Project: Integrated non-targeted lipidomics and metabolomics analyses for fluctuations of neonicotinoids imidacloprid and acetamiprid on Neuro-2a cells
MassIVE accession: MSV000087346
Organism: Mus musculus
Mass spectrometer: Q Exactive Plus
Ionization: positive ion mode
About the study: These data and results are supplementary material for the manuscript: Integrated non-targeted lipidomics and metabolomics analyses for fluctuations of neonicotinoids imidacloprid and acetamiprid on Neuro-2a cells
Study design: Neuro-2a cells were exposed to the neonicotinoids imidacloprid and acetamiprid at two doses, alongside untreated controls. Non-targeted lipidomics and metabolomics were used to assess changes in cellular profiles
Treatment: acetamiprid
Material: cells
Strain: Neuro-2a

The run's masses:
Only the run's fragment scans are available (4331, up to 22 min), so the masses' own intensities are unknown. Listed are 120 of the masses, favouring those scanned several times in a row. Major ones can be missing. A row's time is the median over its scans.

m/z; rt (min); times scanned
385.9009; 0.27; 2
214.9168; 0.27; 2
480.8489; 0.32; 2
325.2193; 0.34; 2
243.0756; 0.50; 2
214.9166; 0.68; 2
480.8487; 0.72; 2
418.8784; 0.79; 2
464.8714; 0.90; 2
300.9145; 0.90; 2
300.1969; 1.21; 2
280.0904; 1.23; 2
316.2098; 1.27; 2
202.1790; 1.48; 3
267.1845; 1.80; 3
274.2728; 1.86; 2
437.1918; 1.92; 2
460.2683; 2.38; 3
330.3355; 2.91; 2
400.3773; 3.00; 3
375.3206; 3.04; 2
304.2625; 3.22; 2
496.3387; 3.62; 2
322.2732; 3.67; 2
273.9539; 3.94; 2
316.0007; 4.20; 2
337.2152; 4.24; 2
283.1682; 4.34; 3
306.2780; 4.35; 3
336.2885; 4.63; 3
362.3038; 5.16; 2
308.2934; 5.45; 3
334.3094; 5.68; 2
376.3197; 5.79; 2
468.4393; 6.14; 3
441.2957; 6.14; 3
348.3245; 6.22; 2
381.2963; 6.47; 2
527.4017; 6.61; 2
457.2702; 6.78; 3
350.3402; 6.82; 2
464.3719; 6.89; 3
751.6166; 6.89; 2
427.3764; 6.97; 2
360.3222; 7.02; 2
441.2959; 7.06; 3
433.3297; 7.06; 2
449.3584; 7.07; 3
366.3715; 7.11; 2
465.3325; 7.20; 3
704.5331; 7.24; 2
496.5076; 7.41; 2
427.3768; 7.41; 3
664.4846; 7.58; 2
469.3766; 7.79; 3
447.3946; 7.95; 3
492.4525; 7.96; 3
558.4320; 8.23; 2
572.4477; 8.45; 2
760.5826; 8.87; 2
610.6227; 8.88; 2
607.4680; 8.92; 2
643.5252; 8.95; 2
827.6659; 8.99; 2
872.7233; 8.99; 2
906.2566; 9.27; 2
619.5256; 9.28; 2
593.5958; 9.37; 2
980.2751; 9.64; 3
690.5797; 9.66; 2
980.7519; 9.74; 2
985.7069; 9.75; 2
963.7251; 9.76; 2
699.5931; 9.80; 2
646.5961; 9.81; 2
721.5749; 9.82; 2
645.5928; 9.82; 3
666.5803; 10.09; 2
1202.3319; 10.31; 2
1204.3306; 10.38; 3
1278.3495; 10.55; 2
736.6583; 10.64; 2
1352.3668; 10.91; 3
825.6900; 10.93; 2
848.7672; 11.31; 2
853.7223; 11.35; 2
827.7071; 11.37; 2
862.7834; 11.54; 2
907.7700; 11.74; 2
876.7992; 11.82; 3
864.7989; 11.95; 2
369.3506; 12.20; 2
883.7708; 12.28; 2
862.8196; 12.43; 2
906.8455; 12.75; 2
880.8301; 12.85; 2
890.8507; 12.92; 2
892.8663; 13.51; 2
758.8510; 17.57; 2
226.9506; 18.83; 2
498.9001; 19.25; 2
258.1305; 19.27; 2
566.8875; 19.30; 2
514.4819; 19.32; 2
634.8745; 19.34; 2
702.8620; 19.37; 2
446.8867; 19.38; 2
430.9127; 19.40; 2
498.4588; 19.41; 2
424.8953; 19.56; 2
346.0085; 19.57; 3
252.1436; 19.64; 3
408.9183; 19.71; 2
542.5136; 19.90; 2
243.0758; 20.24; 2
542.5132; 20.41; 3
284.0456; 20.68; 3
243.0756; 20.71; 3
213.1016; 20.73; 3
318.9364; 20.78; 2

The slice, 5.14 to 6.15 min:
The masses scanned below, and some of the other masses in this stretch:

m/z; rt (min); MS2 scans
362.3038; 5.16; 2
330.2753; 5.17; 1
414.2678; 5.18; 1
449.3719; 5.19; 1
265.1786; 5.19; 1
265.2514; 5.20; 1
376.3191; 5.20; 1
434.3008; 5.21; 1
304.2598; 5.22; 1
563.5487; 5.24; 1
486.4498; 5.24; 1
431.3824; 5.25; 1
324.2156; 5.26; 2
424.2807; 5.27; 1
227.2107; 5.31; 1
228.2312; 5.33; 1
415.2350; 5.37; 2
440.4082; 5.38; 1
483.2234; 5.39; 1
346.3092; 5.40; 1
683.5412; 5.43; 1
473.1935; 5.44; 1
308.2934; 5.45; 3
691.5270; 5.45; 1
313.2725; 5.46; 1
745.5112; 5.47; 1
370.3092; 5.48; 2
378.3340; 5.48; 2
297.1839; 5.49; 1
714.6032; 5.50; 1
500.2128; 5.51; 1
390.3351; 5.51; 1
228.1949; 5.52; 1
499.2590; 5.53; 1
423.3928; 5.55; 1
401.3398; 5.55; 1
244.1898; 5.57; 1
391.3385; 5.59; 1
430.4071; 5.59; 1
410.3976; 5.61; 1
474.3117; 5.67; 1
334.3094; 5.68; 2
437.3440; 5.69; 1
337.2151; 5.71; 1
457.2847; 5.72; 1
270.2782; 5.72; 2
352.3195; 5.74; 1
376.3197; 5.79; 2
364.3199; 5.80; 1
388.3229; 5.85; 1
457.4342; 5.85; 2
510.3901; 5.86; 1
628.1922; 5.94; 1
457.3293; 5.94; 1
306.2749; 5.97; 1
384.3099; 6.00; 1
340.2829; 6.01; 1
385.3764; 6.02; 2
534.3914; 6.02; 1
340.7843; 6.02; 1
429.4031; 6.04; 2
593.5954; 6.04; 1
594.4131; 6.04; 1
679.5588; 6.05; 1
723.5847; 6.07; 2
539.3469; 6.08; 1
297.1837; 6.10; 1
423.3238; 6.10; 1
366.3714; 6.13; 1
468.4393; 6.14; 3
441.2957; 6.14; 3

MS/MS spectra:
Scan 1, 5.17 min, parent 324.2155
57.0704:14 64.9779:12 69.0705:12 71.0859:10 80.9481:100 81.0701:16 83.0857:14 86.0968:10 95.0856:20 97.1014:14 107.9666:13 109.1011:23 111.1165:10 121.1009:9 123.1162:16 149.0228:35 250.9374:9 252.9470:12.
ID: Ion formula probably C18H30NO4+.
Peaks: 57.0704 = C4H9+; 69.0705 = C5H9+; 71.0859 = C5H11+; 81.0701 = C6H9+; 83.0857 = C6H11+; 95.0856 = C7H11+; 97.1014 = C7H13+; 109.1011 = C8H13+; 111.1165 = C8H15+; 149.0228 = C8H5O3+

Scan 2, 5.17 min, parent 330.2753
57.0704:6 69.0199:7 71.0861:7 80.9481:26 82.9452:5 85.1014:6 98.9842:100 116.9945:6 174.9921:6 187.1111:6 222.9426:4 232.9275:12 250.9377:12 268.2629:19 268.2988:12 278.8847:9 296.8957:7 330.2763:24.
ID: Ion formula C20H37NNaO+; adduct and structure open. This ion alone may not settle the call.

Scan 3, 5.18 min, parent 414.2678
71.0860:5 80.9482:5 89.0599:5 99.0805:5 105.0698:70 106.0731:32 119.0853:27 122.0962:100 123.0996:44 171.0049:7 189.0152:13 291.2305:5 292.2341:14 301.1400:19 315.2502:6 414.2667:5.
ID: Ion formula probably C18H40NO9+. This ion alone may not settle the call.
Peaks: 71.0860 = C5H11+; 89.0599 = C4H9O2+; 99.0805 = C6H11O+; 105.0698 = C8H9+; 119.0853 = C9H11+; 122.0962 = C8H12N+; 414.2667 = C18H40NO9+ (precursor)

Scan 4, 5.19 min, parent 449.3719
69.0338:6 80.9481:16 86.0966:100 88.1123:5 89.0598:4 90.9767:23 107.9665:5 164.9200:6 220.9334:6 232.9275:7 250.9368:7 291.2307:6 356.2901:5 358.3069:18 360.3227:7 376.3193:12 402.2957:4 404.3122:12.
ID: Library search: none. Ranked ion formulas (unconfirmed): C27H49N2O3+, score 0.28. By mass alone: 86.0966 C5H12N+, 69.0338 C4H5O+.

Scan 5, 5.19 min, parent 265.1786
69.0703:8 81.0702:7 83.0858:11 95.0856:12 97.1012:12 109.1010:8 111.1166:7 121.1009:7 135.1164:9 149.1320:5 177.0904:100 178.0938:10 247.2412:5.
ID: Ion C16H25O3+, likely [M+H]+ of C16H24O3; structure open.
Peaks: 69.0703 = C5H9+; 81.0702 = C6H9+; 83.0858 = C6H11+; 95.0856 = C7H11+; 97.1012 = C7H13+; 109.1010 = C8H13+; 111.1166 = C8H15+; 135.1164 = C10H15+; 149.1320 = C11H17+; 177.0904 = C11H13O2+

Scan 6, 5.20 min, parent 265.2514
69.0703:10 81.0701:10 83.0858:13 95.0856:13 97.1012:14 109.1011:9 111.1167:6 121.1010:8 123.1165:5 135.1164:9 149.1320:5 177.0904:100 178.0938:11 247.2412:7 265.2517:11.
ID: Ion formula C18H33O+; adduct and structure open. Much of the strong signal is not assigned to this ion.

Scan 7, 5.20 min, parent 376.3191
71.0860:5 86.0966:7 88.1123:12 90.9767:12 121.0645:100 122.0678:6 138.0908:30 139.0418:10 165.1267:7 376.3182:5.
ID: [M+H]+ of C24H41NO2; probably N-[2-(4-hydroxyphenyl)ethyl]hexadecanamide, CCCCCCCCCCCCCCCC(=O)NCCc1ccc(O)cc1 or a near isomer. Class: Phenols.
Peaks: 71.0860 = C5H11+; 86.0966 = C5H12N+; 88.1123 = C5H14N+; 121.0645 = C8H9O+; 138.0908 = C8H12NO+; 165.1267 = C11H17O+; 376.3182 = C24H42NO2+ (precursor)
Candidates for C24H41NO2 [M+H]+, with the chance of each: N-[2-(4-hydroxyphenyl)ethyl]hexadecanamide, CCCCCCCCCCCCCCCC(=O)NCCc1ccc(O)cc1 (0.46); not listed (0.54)

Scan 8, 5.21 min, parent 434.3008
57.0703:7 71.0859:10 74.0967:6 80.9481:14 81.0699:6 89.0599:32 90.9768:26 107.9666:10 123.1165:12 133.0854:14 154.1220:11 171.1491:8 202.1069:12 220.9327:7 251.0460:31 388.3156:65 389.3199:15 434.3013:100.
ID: Ion formula C27H41NNaO2+; adduct and structure open. This ion alone may not settle the call. Much of the strong signal is not assigned to this ion.

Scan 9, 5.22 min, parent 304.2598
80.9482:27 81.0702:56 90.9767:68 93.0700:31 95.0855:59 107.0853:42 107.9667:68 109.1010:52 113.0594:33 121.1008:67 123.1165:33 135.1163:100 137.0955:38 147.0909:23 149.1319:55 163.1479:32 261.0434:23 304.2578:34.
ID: A weak lead: FA 18:1 amide, C18H35NO, [M+Na]+. This ion alone may not settle the call.
Peaks: 81.0702 = C6H9+; 93.0700 = C7H9+; 95.0855 = C7H11+; 107.0853 = C8H11+; 109.1010 = C8H13+; 135.1163 = C10H15+; 137.0955 = C9H13O+; 149.1319 = C11H17+; 163.1479 = C12H19+; 304.2578 = C18H35NNaO+ (precursor)

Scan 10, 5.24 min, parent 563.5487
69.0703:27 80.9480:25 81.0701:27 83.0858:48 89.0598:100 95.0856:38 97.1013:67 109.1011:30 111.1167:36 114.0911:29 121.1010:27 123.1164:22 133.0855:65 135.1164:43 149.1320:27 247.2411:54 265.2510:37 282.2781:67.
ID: Comes out with scan 9, and the two masses fit one molecule, C18H35NO, as [M+Na]+ there and [2M+H]+ here. So this ion is probably C36H71N2O2+.
Peaks: 69.0703 = C5H9+; 81.0701 = C6H9+; 83.0858 = C6H11+; 95.0856 = C7H11+; 97.1013 = C7H13+; 109.1011 = C8H13+; 111.1167 = C8H15+; 114.0911 = C6H12NO+; 135.1164 = C10H15+; 149.1320 = C11H17+; 247.2411 = C18H31+; 282.2781 = C18H36NO+

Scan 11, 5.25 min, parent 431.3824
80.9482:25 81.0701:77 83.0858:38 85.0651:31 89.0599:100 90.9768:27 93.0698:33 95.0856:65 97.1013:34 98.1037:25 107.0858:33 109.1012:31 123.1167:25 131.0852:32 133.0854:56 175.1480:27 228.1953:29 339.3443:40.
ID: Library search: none. No confident formula. By mass alone: 131.0852 C10H11+, 109.1012 C8H13+, 107.0858 C8H11+, 97.1013 C7H13+, 95.0856 C7H11+, 93.0698 C7H9+, 89.0599 C4H9O2+, 85.0651 C5H9O+, 83.0858 C6H11+, 81.0701 C6H9+.

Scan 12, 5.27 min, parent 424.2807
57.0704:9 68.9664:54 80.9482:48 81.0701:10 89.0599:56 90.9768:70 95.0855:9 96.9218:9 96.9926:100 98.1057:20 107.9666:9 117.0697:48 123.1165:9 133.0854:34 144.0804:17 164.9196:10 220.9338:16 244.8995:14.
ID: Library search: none. No confident formula. By mass alone: 144.0804 C10H10N+, 117.0697 C9H9+, 95.0855 C7H11+, 89.0599 C4H9O2+, 81.0701 C6H9+, 57.0704 C4H9+.

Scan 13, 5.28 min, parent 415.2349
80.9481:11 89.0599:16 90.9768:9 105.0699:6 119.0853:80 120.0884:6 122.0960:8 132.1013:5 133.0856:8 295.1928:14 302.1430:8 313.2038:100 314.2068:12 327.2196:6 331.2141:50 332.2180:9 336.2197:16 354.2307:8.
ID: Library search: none. No confident formula. By mass alone: 133.0856 C6H13O3+, 122.0960 C8H12N+, 119.0853 C9H11+, 105.0699 C8H9+, 89.0599 C4H9O2+.

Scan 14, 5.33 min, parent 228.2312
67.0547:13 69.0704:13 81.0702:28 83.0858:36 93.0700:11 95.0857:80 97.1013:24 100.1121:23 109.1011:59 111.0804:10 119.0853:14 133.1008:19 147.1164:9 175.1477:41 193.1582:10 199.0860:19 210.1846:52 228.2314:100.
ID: Ion C14H30NO+, likely [M+H]+ of C14H29NO; structure open.
Peaks: 67.0547 = C5H7+; 69.0704 = C5H9+; 81.0702 = C6H9+; 83.0858 = C6H11+; 93.0700 = C7H9+; 95.0857 = C7H11+; 97.1013 = C7H13+; 100.1121 = C6H14N+; 109.1011 = C8H13+; 111.0804 = C7H11O+; 228.2314 = C14H30NO+ (precursor)
Candidates for C14H29NO [M+H]+, with the chance of each: 2-aminotetradec-3-en-1-ol, CCCCCCCCCCC=CC(N)CO (0.27); not listed (0.73)

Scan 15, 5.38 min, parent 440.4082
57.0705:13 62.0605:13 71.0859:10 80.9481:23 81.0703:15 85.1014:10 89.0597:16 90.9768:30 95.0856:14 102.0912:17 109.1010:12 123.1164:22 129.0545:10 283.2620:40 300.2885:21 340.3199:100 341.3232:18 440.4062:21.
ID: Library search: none. No confident formula. By mass alone: 129.0545 C6H9O3+, 109.1010 C8H13+, 102.0912 C5H12NO+, 95.0856 C7H11+, 89.0597 C4H9O2+, 85.1014 C6H13+, 81.0703 C6H9+, 71.0859 C5H11+, 62.0605 C2H8NO+, 57.0705 C4H9+.

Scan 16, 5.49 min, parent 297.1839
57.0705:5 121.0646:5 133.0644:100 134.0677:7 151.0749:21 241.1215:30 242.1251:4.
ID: Ion formula C20H25O2+; adduct and structure open.
Peaks: 57.0705 = C4H9+; 121.0646 = C8H9O+; 133.0644 = C9H9O+; 151.0749 = C9H11O2+; 241.1215 = C16H17O2+

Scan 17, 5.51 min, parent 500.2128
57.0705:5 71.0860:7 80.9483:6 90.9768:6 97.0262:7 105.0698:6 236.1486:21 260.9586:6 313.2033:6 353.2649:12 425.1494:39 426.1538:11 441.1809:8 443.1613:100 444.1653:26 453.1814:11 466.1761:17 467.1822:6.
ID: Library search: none. No confident formula. By mass alone: 105.0698 C8H9+, 71.0860 C5H11+.

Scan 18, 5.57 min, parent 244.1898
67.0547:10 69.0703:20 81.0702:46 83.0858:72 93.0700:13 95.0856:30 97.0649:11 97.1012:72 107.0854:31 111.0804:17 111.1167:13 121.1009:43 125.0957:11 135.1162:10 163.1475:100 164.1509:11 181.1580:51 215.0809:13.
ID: Ion formula C13H26NO3+; adduct and structure open. Class: Fatty Acyls.
Peaks: 67.0547 = C5H7+; 69.0703 = C5H9+; 81.0702 = C6H9+; 83.0858 = C6H11+; 93.0700 = C7H9+; 95.0856 = C7H11+; 97.0649 = C6H9O+; 97.1012 = C7H13+; 107.0854 = C8H11+; 111.0804 = C7H11O+; 111.1167 = C8H15+; 125.0957 = C8H13O+; 135.1162 = C10H15+; 163.1475 = C12H19+; 181.1580 = C12H21O+

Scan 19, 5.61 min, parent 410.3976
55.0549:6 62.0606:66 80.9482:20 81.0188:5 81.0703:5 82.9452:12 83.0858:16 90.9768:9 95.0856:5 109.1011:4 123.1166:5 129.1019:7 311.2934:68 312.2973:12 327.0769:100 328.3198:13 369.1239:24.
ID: Lipid: NAE 24:1 (C26H51NO2, [M+H]+).
Peaks: 55.0549 = C4H7+; 62.0606 = C2H8NO+; 81.0703 = C6H9+; 83.0858 = C6H11+; 95.0856 = C7H11+; 109.1011 = C8H13+; 311.2934 = C20H39O2+; 328.3198 = C20H42NO2+

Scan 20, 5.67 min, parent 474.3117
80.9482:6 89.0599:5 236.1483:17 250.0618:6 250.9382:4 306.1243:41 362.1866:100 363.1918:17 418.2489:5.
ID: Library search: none. Ranked ion formulas (unconfirmed): C28H45NO3P+, score 0.09.

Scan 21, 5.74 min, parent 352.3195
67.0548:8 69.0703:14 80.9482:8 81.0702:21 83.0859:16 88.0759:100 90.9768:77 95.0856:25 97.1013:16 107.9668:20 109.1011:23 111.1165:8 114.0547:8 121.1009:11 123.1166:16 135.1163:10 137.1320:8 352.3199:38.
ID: Ion formula C22H42NO2+; adduct and structure open.
Peaks: 67.0548 = C5H7+; 69.0703 = C5H9+; 81.0702 = C6H9+; 83.0859 = C6H11+; 88.0759 = C4H10NO+; 95.0856 = C7H11+; 97.1013 = C7H13+; 109.1011 = C8H13+; 111.1165 = C8H15+; 114.0547 = C5H8NO2+; 135.1163 = C10H15+; 137.1320 = C10H17+; 352.3199 = C22H42NO2+ (precursor)

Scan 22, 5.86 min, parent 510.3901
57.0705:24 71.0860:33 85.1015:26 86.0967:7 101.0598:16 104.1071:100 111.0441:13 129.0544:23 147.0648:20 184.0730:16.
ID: [M+H]+ of C26H56NO6P. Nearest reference: LPC O-18:0; the fit is partial. Belongs to ether lysophosphatidylcholine.
Peaks: 57.0705 = C4H9+; 71.0860 = C5H11+; 85.1015 = C6H13+; 86.0967 = C5H12N+; 104.1071 = C5H14NO+; 184.0730 = C5H15NO4P+

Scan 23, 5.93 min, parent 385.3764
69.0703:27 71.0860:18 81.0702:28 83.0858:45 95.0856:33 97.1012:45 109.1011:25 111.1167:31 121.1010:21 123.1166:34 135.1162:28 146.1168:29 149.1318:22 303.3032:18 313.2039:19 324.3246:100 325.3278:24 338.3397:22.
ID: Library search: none. Ranked ion formulas (unconfirmed): C23H49N2O2+, score 0.34. By mass alone: 149.1318 C11H17+, 135.1162 C10H15+, 111.1167 C8H15+, 109.1011 C8H13+, 97.1012 C7H13+, 95.0856 C7H11+, 83.0858 C6H11+, 81.0702 C6H9+, 71.0860 C5H11+, 69.0703 C5H9+.

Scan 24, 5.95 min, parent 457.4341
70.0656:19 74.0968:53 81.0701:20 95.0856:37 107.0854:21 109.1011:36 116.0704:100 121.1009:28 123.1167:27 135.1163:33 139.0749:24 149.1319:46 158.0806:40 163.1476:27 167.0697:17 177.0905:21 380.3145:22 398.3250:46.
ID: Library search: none. Ranked ion formulas (unconfirmed): C27H57N2O3+, score 0.50. If right, neutral C27H56N2O3, [M+H]+. If C27H57N2O3+: assigned product ions: 163.1476 C12H19+, 158.0806 C7H12NO3+, 149.1319 C11H17+, 139.0749 C8H11O2+, 135.1163 C10H15+, 116.0704 C5H10NO2+, 109.1011 C8H13+, 107.0854 C8H11+, 95.0856 C7H11+, 81.0701 C6H9+, 74.0968 C4H12N+, 70.0656 C4H8N+.

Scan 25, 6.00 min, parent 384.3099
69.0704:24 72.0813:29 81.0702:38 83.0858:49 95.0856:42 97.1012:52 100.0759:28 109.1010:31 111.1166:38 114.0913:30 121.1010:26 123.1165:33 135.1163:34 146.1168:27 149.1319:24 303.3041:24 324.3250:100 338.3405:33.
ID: Ion formula probably C22H42NO4+.
Peaks: 69.0704 = C5H9+; 72.0813 = C4H10N+; 81.0702 = C6H9+; 83.0858 = C6H11+; 95.0856 = C7H11+; 97.1012 = C7H13+; 100.0759 = C5H10NO+; 109.1010 = C8H13+; 111.1166 = C8H15+; 114.0913 = C6H12NO+; 135.1163 = C10H15+; 146.1168 = C7H16NO2+; 149.1319 = C11H17+

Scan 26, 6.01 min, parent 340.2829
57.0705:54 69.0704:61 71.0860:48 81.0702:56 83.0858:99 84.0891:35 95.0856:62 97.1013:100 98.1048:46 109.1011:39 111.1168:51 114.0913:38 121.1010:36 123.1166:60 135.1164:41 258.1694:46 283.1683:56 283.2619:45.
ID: Ion formula C20H38NO3+; adduct and structure open.
Peaks: 57.0705 = C4H9+; 69.0704 = C5H9+; 71.0860 = C5H11+; 81.0702 = C6H9+; 83.0858 = C6H11+; 95.0856 = C7H11+; 97.1013 = C7H13+; 109.1011 = C8H13+; 111.1168 = C8H15+; 135.1164 = C10H15+; 283.2619 = C18H35O2+

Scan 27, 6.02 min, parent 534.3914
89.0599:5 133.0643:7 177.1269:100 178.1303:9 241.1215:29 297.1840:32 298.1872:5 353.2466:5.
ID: Ion C35H52NO3+, likely [M+NH4]+ of C35H48O3; structure open. Class: Benzene and substituted derivatives.
Peaks: 133.0643 = C9H9O+; 177.1269 = C12H17O+; 241.1215 = C16H17O2+; 297.1840 = C20H25O2+; 353.2466 = C24H33O2+
Candidates for C35H48O3 [M+NH4]+, with the chance of each: COc1c(Cc2cc(C)cc(C(C)(C)C)c2O)cc(C(C)(C)C)cc1Cc1cc(C)cc(C(C)(C)C)c1O (0.15); not listed (0.85)

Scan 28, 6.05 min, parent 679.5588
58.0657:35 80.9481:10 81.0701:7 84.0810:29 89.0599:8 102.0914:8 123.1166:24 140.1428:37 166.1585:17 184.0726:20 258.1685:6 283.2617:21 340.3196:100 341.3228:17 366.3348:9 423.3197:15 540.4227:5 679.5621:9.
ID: Ion C40H75N2O6+, likely [M+H]+ of C40H74N2O6; structure open.
Peaks: 58.0657 = C3H8N+; 81.0701 = C6H9+; 84.0810 = C5H10N+; 102.0914 = C5H12NO+; 140.1428 = C9H18N+; 166.1585 = C11H20N+; 340.3196 = C21H42NO2+; 423.3197 = C24H43N2O4+; 679.5621 = C40H75N2O6+ (precursor)

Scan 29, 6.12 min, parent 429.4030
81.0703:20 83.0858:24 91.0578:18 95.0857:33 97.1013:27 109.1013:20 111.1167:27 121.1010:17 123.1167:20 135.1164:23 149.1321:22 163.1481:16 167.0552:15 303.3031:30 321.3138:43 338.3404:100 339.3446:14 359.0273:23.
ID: Ion formula probably C25H53N2O3+.
Peaks: 81.0703 = C6H9+; 83.0858 = C6H11+; 95.0857 = C7H11+; 97.1013 = C7H13+; 109.1013 = C8H13+; 111.1167 = C8H15+; 135.1164 = C10H15+; 149.1321 = C11H17+; 163.1481 = C12H19+; 321.3138 = C22H41O+; 338.3404 = C22H44NO+

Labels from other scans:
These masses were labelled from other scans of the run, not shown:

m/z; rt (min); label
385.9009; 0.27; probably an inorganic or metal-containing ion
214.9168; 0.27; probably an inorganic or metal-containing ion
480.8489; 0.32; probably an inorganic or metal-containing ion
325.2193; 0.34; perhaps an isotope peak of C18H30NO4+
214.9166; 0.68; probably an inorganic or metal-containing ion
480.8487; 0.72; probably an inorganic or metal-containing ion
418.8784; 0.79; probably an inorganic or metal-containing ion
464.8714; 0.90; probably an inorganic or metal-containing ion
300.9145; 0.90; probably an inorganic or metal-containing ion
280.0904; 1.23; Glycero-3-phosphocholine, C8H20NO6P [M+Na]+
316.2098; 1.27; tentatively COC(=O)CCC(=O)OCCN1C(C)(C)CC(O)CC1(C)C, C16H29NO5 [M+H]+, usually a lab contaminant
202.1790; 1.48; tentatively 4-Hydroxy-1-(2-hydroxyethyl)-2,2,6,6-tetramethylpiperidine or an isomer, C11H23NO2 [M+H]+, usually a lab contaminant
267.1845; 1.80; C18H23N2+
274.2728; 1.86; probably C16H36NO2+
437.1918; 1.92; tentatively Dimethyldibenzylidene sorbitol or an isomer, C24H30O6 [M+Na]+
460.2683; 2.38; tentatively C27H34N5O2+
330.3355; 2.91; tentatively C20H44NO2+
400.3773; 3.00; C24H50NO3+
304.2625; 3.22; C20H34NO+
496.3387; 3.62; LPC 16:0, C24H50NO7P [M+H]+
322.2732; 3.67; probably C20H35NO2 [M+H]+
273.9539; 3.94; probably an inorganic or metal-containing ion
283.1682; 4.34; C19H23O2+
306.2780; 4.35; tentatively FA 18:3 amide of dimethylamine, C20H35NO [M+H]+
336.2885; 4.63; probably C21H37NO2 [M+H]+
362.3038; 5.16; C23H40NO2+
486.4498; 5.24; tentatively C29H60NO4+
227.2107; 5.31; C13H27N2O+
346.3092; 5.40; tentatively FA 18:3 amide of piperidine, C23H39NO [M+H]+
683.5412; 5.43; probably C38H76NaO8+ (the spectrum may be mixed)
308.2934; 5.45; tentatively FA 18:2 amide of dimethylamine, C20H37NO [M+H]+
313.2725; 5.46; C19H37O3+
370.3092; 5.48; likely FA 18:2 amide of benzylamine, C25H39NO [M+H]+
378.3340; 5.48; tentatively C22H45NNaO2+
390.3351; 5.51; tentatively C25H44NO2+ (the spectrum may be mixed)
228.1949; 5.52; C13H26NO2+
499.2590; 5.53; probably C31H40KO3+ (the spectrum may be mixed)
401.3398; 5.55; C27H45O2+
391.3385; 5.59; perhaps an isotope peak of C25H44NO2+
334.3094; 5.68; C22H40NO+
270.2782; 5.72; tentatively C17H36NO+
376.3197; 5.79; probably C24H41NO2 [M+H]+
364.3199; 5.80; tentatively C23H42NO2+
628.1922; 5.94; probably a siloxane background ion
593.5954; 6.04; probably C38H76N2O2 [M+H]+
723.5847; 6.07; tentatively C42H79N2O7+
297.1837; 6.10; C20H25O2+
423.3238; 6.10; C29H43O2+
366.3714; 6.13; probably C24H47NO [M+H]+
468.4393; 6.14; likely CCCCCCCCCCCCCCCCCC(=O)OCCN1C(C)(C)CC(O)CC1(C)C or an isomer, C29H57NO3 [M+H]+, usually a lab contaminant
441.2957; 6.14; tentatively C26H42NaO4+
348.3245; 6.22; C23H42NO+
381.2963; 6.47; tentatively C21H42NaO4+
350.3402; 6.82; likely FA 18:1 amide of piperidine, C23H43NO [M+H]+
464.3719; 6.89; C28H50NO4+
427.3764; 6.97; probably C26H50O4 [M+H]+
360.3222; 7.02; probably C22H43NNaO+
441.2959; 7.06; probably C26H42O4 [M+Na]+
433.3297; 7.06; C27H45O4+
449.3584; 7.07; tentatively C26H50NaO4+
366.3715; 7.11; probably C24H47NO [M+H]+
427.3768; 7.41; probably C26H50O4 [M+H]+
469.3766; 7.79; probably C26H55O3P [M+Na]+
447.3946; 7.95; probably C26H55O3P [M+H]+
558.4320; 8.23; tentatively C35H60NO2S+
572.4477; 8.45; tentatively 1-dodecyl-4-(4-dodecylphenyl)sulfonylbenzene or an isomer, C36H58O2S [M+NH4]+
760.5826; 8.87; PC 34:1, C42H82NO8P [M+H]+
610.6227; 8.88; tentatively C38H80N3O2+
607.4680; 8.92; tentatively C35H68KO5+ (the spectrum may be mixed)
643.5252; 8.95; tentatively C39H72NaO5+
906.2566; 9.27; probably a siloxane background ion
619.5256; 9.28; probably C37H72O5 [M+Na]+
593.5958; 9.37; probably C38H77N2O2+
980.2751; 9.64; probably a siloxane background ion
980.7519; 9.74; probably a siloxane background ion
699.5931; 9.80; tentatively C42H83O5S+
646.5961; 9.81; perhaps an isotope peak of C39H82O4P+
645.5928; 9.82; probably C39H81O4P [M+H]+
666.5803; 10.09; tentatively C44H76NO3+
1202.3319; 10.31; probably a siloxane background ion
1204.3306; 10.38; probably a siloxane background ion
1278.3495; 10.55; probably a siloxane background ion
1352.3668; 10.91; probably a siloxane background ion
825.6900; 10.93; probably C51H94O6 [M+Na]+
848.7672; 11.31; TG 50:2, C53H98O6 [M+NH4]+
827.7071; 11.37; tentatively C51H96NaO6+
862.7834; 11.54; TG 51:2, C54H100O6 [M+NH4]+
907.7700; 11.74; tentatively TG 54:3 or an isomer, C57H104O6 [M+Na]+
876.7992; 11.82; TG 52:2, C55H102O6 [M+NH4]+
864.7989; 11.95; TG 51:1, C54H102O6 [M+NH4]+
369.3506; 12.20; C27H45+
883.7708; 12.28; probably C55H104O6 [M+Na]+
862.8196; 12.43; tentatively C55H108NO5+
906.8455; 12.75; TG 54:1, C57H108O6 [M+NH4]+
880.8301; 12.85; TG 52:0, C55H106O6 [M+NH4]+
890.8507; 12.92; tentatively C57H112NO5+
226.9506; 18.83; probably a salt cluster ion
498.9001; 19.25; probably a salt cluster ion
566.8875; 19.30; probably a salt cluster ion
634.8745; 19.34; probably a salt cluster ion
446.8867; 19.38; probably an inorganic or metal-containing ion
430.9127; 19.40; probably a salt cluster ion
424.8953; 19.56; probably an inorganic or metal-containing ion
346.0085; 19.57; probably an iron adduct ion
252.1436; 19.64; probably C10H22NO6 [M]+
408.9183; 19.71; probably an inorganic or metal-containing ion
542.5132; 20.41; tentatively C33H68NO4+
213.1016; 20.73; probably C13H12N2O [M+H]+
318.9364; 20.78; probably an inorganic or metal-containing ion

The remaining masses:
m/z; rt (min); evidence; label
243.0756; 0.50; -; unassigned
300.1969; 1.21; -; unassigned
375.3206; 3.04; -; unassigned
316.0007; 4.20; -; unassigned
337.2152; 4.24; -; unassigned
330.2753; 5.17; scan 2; probably C20H37NNaO+
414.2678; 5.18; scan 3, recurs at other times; tentatively C18H40NO9+ (perhaps background, or a peak's tail)
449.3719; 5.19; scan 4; unassigned
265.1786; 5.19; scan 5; probably C16H24O3 [M+H]+
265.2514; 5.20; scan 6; probably C18H33O+ (the spectrum may be mixed)
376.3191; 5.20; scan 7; likely N-[2-(4-hydroxyphenyl)ethyl]hexadecanamide or an isomer, C24H41NO2 [M+H]+
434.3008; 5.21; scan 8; probably C27H41NNaO2+ (the spectrum may be mixed)
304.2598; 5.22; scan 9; tentatively FA 18:1 amide, C18H35NO [M+Na]+, usually a lab contaminant
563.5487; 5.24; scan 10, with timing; probably [2M+H]+ of the molecule that gives 304.2598 (tentatively FA 18:1 amide), usually a lab contaminant
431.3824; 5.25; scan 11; unassigned
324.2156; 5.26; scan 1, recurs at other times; tentatively C18H30NO4+ (perhaps background, or a peak's tail)
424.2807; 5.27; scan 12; unassigned
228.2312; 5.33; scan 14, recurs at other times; probably C14H29NO [M+H]+ (perhaps background, or a peak's tail)
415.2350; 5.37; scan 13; unassigned
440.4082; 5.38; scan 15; unassigned
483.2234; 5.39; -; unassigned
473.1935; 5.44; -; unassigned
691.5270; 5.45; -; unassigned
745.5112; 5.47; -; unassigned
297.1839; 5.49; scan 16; C20H25O2+
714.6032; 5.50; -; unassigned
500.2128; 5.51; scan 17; unassigned
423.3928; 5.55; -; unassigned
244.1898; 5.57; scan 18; C13H26NO3+
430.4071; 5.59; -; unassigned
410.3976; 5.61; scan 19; NAE 24:1, C26H51NO2 [M+H]+
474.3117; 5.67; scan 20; unassigned
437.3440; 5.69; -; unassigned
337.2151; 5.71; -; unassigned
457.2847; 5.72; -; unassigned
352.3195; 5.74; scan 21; C22H42NO2+
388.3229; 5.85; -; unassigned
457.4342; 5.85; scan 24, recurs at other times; unassigned (perhaps background, or a peak's tail)
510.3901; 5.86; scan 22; tentatively LPC O-18:0 or an isomer, C26H56NO6P [M+H]+
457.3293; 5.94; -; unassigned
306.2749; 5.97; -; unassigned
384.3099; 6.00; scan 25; tentatively C22H42NO4+
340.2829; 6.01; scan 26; C20H38NO3+
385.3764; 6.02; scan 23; unassigned
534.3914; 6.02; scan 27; probably C35H48O3 [M+NH4]+
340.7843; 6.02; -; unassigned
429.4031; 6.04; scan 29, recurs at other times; tentatively C25H53N2O3+ (perhaps background, or a peak's tail)
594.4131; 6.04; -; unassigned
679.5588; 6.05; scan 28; probably C40H74N2O6 [M+H]+
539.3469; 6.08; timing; probably [M+Na]+ of the molecule that gives 534.3914 (C35H48O3)
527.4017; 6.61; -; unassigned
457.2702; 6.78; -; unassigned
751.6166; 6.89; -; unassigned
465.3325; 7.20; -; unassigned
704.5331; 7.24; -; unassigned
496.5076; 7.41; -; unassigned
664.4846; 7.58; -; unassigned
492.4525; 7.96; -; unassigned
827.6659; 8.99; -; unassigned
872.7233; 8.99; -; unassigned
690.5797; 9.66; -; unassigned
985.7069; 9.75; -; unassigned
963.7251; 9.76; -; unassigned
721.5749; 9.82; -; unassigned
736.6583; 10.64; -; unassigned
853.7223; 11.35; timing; probably [M+Na]+ of the molecule that gives 848.7672 (TG 50:2)
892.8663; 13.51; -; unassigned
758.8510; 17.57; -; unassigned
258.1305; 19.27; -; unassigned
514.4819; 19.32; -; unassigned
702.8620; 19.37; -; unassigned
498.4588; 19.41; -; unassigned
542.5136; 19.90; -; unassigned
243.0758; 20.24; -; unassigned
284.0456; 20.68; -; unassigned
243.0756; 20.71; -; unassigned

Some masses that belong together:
- At 5.22 min, 2 masses probably come from one molecule, tentatively FA 18:1 amide (C18H35NO), usually a lab contaminant: 304.2598 [M+Na]+ and 563.5487 [2M+H]+.
- At 6.02 min, 2 masses probably come from one molecule, C35H48O3: 534.3914 [M+NH4]+ and 539.3469 [M+Na]+.
- At 11.31 min, 2 masses probably come from one molecule, TG 50:2 (C53H98O6): 848.7672 [M+NH4]+ and 853.7223 [M+Na]+.